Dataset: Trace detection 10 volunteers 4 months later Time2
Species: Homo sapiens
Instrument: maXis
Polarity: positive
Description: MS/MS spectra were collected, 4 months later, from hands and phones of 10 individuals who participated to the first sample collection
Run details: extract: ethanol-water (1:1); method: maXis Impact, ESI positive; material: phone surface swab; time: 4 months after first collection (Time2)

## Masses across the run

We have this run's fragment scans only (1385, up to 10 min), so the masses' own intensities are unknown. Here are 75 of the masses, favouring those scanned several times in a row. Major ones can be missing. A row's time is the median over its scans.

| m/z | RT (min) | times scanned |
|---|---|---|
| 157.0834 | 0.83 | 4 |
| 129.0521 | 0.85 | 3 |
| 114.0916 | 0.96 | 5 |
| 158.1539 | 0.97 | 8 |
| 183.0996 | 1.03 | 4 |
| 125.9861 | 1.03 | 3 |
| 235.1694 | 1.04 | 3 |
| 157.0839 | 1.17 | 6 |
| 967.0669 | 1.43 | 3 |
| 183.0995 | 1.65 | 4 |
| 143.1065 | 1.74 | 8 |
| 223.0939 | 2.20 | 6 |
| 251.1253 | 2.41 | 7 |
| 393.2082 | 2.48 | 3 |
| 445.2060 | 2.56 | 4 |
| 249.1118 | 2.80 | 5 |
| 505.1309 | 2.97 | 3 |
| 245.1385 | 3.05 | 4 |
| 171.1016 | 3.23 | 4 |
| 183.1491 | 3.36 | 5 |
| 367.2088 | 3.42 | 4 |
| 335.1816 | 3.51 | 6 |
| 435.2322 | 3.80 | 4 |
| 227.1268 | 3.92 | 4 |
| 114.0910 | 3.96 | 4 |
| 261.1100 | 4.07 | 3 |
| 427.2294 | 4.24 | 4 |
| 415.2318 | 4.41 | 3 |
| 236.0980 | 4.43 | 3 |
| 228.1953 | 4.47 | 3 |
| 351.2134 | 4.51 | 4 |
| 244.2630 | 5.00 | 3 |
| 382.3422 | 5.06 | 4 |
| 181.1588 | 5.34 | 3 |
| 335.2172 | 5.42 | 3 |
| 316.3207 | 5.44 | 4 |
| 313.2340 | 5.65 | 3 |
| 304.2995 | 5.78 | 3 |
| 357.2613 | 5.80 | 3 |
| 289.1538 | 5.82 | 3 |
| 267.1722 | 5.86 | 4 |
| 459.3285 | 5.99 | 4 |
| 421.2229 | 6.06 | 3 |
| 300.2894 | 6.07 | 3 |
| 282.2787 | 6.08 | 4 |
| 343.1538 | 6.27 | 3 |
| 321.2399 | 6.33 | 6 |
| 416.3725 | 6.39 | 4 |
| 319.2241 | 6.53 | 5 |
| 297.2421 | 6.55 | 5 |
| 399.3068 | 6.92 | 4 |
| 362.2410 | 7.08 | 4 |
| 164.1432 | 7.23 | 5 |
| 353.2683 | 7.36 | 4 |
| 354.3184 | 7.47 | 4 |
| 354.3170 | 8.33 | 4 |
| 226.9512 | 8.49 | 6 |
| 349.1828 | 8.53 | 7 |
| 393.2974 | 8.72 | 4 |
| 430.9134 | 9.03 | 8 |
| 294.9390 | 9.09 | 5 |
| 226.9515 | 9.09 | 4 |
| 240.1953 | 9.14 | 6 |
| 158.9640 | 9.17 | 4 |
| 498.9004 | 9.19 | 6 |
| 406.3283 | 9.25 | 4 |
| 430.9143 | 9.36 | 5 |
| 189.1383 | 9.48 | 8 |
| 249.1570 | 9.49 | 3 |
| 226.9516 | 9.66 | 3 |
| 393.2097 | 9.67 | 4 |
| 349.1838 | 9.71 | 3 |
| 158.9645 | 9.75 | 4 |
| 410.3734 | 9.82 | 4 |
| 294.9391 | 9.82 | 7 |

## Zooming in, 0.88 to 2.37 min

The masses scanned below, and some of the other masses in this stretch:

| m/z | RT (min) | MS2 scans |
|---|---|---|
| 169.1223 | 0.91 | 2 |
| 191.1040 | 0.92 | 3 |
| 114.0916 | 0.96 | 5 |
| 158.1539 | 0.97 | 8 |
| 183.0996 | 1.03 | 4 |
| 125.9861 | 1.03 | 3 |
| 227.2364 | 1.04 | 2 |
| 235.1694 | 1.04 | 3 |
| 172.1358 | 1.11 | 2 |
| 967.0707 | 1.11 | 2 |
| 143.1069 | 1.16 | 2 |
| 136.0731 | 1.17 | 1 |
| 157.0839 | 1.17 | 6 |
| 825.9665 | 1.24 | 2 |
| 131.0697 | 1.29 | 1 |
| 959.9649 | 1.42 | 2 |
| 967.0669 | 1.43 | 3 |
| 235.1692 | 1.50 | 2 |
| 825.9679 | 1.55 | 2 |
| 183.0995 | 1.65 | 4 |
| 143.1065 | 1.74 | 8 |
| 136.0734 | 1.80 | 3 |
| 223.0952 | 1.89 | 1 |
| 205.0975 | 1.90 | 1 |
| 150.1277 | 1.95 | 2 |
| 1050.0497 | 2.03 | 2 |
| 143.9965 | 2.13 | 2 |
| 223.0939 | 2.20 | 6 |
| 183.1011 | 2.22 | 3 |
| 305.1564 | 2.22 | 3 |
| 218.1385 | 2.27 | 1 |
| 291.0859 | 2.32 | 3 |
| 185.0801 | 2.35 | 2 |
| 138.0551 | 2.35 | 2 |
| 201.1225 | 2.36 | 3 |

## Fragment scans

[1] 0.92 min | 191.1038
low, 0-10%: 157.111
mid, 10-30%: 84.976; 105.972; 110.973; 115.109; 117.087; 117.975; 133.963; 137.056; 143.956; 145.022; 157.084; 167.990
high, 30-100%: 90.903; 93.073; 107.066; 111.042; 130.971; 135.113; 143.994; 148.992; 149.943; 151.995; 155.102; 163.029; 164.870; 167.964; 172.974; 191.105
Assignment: Composition C10H16NaO2+; not identified further. Another ion of the same compound would help confirm this. Much of the strong signal is not assigned to this ion.

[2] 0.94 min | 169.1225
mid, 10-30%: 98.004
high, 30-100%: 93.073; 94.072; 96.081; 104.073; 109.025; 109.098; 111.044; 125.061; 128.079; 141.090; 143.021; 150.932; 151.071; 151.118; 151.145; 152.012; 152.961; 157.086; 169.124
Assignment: Composition C10H17O2+; not identified further. A better scan would help confirm this. Much of the strong signal is not assigned to this ion.

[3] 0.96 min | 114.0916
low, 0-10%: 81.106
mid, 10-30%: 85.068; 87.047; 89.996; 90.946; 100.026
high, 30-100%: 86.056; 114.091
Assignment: Tentative composition C6H12NO+. A better scan would help confirm this. Much of the strong signal is not assigned to this ion.

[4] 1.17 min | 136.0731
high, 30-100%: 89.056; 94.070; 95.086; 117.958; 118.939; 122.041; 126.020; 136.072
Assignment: Tentative composition C6H11NNaO+. Another ion of the same compound would help confirm this.

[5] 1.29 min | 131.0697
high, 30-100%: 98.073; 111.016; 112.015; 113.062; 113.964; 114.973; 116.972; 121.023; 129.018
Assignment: Tentative composition C6H11O3+. Much of the strong signal is not assigned to this ion.

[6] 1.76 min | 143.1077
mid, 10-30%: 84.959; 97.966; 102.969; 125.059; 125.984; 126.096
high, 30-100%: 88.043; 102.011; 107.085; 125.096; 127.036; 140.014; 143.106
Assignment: Tentative composition C8H15O2+.

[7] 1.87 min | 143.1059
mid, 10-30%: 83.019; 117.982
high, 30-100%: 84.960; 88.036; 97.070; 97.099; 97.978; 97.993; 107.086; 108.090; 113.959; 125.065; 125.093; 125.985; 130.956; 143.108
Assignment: Tentative composition C8H15O2+. Much of the strong signal is not assigned to this ion.

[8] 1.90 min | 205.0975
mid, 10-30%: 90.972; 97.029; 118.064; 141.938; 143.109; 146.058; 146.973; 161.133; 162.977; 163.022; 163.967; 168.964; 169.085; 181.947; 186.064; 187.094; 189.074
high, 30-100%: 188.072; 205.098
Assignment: C11H13N2O2+; most likely C11H12N2O2 as [M+H]+. No structure assigned. Much of the strong signal is not assigned to this ion.

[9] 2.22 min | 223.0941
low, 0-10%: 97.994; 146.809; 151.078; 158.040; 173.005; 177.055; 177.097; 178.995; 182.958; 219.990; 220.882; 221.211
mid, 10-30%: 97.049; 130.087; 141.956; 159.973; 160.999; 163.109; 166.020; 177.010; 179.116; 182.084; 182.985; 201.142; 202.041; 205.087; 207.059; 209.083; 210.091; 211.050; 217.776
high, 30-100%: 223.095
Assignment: Tentative composition C10H16NaO4+. Another ion of the same compound would help confirm this. Much of the strong signal is not assigned to this ion.

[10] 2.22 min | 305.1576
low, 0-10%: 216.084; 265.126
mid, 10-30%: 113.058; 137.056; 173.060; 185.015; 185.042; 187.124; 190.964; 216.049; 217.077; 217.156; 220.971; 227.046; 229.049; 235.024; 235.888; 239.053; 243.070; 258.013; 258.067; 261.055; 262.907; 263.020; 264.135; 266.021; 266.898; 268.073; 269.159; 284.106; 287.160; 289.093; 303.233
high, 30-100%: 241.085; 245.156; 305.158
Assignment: Tentative composition C12H26NaO7+. Another ion of the same compound would help confirm this. Much of the strong signal is not assigned to this ion.

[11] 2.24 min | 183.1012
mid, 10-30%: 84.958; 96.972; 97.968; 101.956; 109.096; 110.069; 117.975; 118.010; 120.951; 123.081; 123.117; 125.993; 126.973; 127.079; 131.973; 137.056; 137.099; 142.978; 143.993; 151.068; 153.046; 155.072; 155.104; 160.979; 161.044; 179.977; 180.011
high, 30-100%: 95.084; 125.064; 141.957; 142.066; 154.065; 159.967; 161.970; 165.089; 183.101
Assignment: Tentative composition C10H15O3+. A better scan would help confirm this. Much of the strong signal is not assigned to this ion.

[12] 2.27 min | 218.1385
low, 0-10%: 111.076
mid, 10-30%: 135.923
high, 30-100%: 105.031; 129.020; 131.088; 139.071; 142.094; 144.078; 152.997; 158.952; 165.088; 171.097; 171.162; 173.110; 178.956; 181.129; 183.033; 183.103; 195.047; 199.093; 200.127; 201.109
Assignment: Tentative composition C10H20NO4+. Much of the strong signal is not assigned to this ion.

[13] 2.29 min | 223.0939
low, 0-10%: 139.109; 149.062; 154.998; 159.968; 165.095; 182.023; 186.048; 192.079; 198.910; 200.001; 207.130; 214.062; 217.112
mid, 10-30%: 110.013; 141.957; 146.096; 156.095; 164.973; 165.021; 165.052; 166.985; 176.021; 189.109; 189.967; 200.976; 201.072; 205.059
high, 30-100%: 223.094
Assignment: Tentative composition C10H16NaO4+. Another ion of the same compound would help confirm this.

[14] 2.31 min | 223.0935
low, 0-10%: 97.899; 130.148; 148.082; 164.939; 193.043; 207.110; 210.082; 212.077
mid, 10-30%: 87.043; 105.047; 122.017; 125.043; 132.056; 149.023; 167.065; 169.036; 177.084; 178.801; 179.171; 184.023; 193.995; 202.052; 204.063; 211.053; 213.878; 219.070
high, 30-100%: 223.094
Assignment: Tentative composition C10H16NaO4+. Another ion of the same compound would help confirm this. Much of the strong signal is not assigned to this ion.

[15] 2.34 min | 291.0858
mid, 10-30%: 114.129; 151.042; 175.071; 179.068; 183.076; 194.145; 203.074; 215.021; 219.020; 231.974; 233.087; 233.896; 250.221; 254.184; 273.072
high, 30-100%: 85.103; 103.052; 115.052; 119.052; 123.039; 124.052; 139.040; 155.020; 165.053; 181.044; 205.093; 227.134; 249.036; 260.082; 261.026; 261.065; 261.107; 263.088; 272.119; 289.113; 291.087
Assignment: Composition C15H15O6+; not identified further. A better scan would help confirm this. Much of the strong signal is not assigned to this ion.

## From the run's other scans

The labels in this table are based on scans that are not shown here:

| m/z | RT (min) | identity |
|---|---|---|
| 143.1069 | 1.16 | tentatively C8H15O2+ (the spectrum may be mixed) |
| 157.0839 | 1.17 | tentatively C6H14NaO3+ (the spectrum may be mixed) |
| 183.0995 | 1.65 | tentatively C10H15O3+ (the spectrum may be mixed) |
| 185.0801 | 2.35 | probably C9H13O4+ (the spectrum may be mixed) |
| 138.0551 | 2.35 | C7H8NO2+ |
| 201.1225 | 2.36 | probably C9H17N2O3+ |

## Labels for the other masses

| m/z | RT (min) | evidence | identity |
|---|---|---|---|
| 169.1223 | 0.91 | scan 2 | probably C10H17O2+ (the spectrum may be mixed) |
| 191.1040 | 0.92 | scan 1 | probably C10H16NaO2+ (the spectrum may be mixed) |
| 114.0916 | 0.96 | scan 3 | tentatively C6H12NO+ (the spectrum may be mixed) |
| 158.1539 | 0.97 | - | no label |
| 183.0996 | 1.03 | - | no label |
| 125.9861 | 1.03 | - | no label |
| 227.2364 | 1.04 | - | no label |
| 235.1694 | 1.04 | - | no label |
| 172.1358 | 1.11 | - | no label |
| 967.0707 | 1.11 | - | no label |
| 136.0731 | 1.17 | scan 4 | tentatively C6H11NNaO+ |
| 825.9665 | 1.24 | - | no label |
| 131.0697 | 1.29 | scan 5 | tentatively C6H11O3+ (the spectrum may be mixed) |
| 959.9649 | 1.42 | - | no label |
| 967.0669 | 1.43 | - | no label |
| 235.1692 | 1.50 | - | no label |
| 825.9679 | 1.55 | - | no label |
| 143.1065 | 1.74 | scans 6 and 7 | tentatively C8H15O2+ |
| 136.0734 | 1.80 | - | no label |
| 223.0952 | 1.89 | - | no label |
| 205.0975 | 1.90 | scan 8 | probably C11H12N2O2 [M+H]+ (the spectrum may be mixed) |
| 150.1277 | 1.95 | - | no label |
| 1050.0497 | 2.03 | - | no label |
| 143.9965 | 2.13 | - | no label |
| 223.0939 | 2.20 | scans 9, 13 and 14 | tentatively C10H16NaO4+ (the spectrum may be mixed) |
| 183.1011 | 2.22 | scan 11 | tentatively C10H15O3+ (the spectrum may be mixed) |
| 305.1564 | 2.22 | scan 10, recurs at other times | tentatively C12H26NaO7+ (the spectrum may be mixed) (perhaps background, or a peak's tail) |
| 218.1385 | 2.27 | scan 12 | tentatively C10H20NO4+ (the spectrum may be mixed) |
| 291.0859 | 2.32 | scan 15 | probably C15H15O6+ (the spectrum may be mixed) |